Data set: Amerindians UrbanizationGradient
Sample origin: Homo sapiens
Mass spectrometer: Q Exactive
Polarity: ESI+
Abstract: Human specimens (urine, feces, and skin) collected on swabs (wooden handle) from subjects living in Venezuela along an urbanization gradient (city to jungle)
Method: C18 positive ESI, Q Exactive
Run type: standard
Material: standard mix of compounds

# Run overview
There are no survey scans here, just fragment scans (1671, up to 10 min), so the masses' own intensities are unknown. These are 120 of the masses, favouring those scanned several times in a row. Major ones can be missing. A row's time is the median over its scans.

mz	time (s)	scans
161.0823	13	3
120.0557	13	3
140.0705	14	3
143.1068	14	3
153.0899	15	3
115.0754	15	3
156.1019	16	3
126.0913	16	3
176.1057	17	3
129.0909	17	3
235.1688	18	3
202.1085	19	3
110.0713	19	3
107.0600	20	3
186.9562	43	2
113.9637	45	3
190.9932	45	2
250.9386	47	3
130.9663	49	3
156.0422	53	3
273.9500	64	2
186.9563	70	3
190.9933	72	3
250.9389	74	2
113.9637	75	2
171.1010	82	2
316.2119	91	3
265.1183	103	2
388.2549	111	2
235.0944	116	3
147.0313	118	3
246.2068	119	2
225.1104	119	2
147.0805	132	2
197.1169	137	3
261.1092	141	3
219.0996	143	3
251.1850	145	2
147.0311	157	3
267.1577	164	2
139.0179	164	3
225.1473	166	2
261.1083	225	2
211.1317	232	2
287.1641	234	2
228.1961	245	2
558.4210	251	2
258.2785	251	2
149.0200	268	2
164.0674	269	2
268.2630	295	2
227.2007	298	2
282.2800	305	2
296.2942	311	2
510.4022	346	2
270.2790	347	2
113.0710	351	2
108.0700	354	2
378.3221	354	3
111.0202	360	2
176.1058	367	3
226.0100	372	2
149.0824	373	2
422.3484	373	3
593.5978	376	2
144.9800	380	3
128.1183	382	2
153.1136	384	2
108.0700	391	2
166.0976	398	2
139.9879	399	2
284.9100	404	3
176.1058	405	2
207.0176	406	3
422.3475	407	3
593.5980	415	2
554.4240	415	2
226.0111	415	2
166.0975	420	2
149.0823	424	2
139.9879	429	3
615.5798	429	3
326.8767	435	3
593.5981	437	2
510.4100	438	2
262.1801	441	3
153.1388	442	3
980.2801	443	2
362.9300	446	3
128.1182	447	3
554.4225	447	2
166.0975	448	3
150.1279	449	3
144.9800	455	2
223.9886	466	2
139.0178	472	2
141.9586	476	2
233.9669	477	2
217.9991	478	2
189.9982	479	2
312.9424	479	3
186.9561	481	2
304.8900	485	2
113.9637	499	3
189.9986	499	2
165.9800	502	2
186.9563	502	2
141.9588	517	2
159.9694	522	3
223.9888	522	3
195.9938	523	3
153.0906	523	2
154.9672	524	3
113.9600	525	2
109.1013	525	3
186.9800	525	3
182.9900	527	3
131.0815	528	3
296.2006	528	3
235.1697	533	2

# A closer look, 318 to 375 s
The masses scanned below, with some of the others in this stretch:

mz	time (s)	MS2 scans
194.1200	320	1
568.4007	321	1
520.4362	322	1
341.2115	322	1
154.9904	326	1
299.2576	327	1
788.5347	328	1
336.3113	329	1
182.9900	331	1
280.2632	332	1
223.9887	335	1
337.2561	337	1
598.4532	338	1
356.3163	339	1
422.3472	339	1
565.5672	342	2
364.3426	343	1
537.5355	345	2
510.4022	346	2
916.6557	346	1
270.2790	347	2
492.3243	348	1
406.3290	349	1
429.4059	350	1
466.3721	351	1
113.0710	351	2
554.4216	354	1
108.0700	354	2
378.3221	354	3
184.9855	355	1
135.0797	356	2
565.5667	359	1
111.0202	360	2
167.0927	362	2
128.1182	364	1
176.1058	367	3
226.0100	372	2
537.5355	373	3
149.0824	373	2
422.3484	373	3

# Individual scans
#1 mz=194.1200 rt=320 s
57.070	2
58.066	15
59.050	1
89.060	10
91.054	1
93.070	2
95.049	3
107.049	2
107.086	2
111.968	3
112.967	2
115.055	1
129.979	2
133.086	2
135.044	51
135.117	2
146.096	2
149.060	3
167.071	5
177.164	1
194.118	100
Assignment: C11H16NO2+; most likely C11H15NO2 as [M+H]+. No structure assigned. Confidence 0.83.
Ranked candidates for C11H15NO2 [M+H]+: Butyl 4-aminobenzoate, CCCCOC(=O)c1ccc(N)cc1 0.27; pentyl pyridine-4-carboxylate, CCCCCOC(=O)c1ccncc1 0.04; none of these 0.69
Annotated peaks: 58.066 = C3H8N+; 93.070 = C7H9+; 95.049 = C6H7O+ loss of C5H9NO; 107.086 = C8H11+ loss of C3H5NO2; 135.044 = C8H7O2+ loss of C3H9N; 149.060 = C9H9O2+ loss of C2H7N; 194.118 = C11H16NO2+ (precursor)

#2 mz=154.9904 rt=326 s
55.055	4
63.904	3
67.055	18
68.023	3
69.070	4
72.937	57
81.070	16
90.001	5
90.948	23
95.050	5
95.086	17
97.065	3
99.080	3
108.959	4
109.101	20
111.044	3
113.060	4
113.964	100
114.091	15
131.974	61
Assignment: Likely inorganic or metal-containing ion. Confidence 0.80.

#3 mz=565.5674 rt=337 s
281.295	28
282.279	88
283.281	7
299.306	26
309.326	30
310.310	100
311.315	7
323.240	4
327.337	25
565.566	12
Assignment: [M+H]+ of C36H72N2O2; probably N-[2-(hexadecanoylamino)ethyl]octadecanamide, CCCCCCCCCCCCCCCCCC(=O)NCCNC(=O)CCCCCCCCCCCCCCC or a near isomer. Confidence 0.73.
Annotated peaks: 281.295 = C18H37N2+; 282.279 = C18H36NO+; 299.306 = C18H39N2O+; 309.326 = C20H41N2+; 310.310 = C20H40NO+; 327.337 = C20H43N2O+; 565.566 = C36H73N2O2+ (precursor)

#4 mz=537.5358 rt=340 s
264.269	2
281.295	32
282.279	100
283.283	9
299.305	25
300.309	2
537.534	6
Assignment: Tentatively N-[2-(hexadecanoylamino)ethyl]hexadecanamide, CCCCCCCCCCCCCCCC(=O)NCCNC(=O)CCCCCCCCCCCCCCC or a related isomer (C34H68N2O2, [M+H]+). Confidence 0.68.
Annotated peaks: 281.295 = C18H37N2+; 282.279 = C18H36NO+; 299.305 = C18H39N2O+; 537.534 = C34H69N2O2+ (precursor)

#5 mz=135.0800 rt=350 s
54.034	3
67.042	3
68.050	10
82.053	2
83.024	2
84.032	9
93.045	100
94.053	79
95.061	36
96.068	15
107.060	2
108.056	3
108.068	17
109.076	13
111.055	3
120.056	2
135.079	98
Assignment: Mass differences fit HCN to 108.068. Small ions: 95.061 C5H7N2+, 93.045 C5H5N2+, 68.050 C4H6N+. Formula: undetermined. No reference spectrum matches.

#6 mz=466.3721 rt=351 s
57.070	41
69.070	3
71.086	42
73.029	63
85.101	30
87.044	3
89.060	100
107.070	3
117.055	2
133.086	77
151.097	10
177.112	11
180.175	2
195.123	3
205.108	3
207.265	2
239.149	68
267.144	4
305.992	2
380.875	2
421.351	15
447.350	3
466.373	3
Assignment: C24H52NO7+; most likely C24H48O7 as [M+NH4]+. No structure assigned. A better scan would help confirm this. Confidence 0.73.
Ranked candidates for C24H48O7 [M+NH4]+: CCCCCCCCCCCCCC(=O)OCCOCCOCCOCCOCCO 0.05; CCCCCCCCCCCCCOCCOCCOCCOCCOCCOC=O (in silico) 0.05; CCCCCCCCCCCCOCCOCCOCCOCCOCCOC(C)=O 0.03; none of these 0.87
Annotated peaks: 57.070 = C4H9+; 71.086 = C5H11+; 73.029 = C3H5O2+; 85.101 = C6H13+; 151.097 = C6H15O4+; 239.149 = C10H23O6+; 421.351 = C23H49O6+ loss of CH3NO; 466.373 = C24H52NO7+ (precursor)

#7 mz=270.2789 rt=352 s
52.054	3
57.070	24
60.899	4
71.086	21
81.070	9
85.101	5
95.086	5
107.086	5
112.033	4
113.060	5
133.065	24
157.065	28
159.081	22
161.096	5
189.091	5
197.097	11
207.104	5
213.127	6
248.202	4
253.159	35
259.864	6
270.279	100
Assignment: The ion is C17H36NO+.

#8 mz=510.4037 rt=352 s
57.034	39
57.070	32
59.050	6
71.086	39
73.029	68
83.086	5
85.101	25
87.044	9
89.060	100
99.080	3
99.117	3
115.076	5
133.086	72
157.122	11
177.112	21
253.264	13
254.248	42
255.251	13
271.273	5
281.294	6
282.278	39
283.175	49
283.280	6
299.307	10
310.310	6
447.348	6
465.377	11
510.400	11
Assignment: Small ions: 133.086 C6H13O3+, 89.060 C4H9O2+, 87.044 C4H7O2+, 85.101 C6H13+, 73.029 C3H5O2+, 71.086 C5H11+, 59.050 C3H7O+, 57.070 C4H9+, 57.034 C3H5O+. Formula: undetermined. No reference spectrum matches.

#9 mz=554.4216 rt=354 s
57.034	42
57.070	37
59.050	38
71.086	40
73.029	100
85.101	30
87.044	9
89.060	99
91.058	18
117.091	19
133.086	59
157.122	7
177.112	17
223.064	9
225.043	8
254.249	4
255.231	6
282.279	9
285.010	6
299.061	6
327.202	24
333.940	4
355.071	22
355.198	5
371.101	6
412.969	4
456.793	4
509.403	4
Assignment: Small ions: 157.122 C9H17O2+, 133.086 C6H13O3+, 117.091 C6H13O2+, 89.060 C4H9O2+, 87.044 C4H7O2+, 85.101 C6H13+, 73.029 C3H5O2+, 71.086 C5H11+, 59.050 C3H7O+, 57.070 C4H9+, 57.034 C3H5O+. Formula: undetermined. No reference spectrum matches.

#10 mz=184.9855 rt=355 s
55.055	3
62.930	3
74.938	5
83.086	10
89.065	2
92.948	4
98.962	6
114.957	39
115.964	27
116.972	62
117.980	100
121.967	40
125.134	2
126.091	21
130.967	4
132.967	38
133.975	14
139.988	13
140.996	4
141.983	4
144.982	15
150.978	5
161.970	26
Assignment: Likely inorganic or metal-containing ion. Confidence 0.80.

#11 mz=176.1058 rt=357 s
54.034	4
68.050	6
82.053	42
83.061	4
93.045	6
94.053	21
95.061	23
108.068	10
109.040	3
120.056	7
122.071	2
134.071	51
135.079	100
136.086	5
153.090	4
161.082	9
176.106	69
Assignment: Small ions: 134.071 C7H8N3+, 68.050 C4H6N+. Formula: undetermined. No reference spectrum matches.

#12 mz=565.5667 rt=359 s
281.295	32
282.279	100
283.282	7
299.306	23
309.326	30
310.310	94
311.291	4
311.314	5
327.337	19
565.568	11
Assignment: [M+H]+ of C36H72N2O2; probably N-[2-(hexadecanoylamino)ethyl]octadecanamide, CCCCCCCCCCCCCCCCCC(=O)NCCNC(=O)CCCCCCCCCCCCCCC or a near isomer. Confidence 0.73.
Annotated peaks: 281.295 = C18H37N2+; 282.279 = C18H36NO+; 299.306 = C18H39N2O+; 309.326 = C20H41N2+; 310.310 = C20H40NO+; 327.337 = C20H43N2O+; 565.568 = C36H73N2O2+ (precursor)

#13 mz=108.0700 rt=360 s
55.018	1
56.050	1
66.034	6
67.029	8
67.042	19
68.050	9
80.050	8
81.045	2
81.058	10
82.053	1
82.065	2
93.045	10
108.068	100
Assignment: Small ions: 93.045 C5H5N2+, 81.045 C4H5N2+, 80.050 C5H6N+, 68.050 C4H6N+, 67.029 C3H3N2+, 66.034 C4H4N+. Formula: undetermined. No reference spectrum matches.

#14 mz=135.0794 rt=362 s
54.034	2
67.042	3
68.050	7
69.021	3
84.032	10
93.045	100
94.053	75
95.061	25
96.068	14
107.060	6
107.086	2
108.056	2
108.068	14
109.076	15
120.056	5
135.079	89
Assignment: Mass differences fit HCN to 108.068. Small ions: 120.056 C6H6N3+, 107.060 C6H7N2+, 95.061 C5H7N2+, 93.045 C5H5N2+, 68.050 C4H6N+. Formula: undetermined. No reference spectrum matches.

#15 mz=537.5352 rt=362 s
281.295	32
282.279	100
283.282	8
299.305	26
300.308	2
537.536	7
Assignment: Tentatively N-[2-(hexadecanoylamino)ethyl]hexadecanamide, CCCCCCCCCCCCCCCC(=O)NCCNC(=O)CCCCCCCCCCCCCCC or a related isomer (C34H68N2O2, [M+H]+). Confidence 0.68.
Annotated peaks: 281.295 = C18H37N2+; 282.279 = C18H36NO+; 299.305 = C18H39N2O+; 537.536 = C34H69N2O2+ (precursor)

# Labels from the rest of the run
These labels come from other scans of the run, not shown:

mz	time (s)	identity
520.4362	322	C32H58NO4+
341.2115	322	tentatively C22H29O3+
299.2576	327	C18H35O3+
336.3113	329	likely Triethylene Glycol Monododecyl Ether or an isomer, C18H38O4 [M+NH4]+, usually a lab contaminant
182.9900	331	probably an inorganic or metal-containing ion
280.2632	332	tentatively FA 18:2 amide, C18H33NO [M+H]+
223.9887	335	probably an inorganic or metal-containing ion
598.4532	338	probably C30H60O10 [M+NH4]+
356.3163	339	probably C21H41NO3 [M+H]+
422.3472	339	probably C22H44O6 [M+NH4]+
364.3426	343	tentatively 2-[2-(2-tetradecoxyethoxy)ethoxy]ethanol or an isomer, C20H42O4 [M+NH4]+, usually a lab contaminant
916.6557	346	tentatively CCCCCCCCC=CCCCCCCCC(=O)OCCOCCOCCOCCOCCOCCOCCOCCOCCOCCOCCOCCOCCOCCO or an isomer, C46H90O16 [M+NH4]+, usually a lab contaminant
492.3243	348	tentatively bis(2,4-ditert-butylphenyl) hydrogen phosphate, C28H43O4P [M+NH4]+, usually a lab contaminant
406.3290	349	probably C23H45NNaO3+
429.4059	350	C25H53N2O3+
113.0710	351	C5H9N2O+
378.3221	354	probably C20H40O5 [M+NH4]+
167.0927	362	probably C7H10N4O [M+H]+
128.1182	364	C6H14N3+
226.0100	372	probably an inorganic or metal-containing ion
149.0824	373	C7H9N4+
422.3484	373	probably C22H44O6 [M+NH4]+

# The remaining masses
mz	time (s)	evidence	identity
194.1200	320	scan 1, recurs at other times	probably C11H15NO2 [M+H]+ (perhaps background, or a peak's tail)
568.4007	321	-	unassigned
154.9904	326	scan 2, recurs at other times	probably an inorganic or metal-containing ion (perhaps background, or a peak's tail)
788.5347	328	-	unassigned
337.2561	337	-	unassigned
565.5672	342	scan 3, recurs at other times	likely N-[2-(hexadecanoylamino)ethyl]octadecanamide or an isomer, C36H72N2O2 [M+H]+, usually a lab contaminant (perhaps background, or a peak's tail)
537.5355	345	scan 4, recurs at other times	tentatively N-[2-(hexadecanoylamino)ethyl]hexadecanamide or an isomer, C34H68N2O2 [M+H]+, usually a lab contaminant (perhaps background, or a peak's tail)
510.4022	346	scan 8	unassigned
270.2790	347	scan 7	probably C17H36NO+
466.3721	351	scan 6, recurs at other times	probably C24H48O7 [M+NH4]+ (perhaps background, or a peak's tail)
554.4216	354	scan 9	unassigned
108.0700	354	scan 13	unassigned
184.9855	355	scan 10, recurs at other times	probably an inorganic or metal-containing ion (perhaps background, or a peak's tail)
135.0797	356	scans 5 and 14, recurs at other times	unassigned (perhaps background, or a peak's tail)
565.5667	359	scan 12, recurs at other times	likely N-[2-(hexadecanoylamino)ethyl]octadecanamide or an isomer, C36H72N2O2 [M+H]+, usually a lab contaminant (perhaps background, or a peak's tail)
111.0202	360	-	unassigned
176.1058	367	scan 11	unassigned
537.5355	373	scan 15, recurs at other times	tentatively N-[2-(hexadecanoylamino)ethyl]hexadecanamide or an isomer, C34H68N2O2 [M+H]+, usually a lab contaminant (perhaps background, or a peak's tail)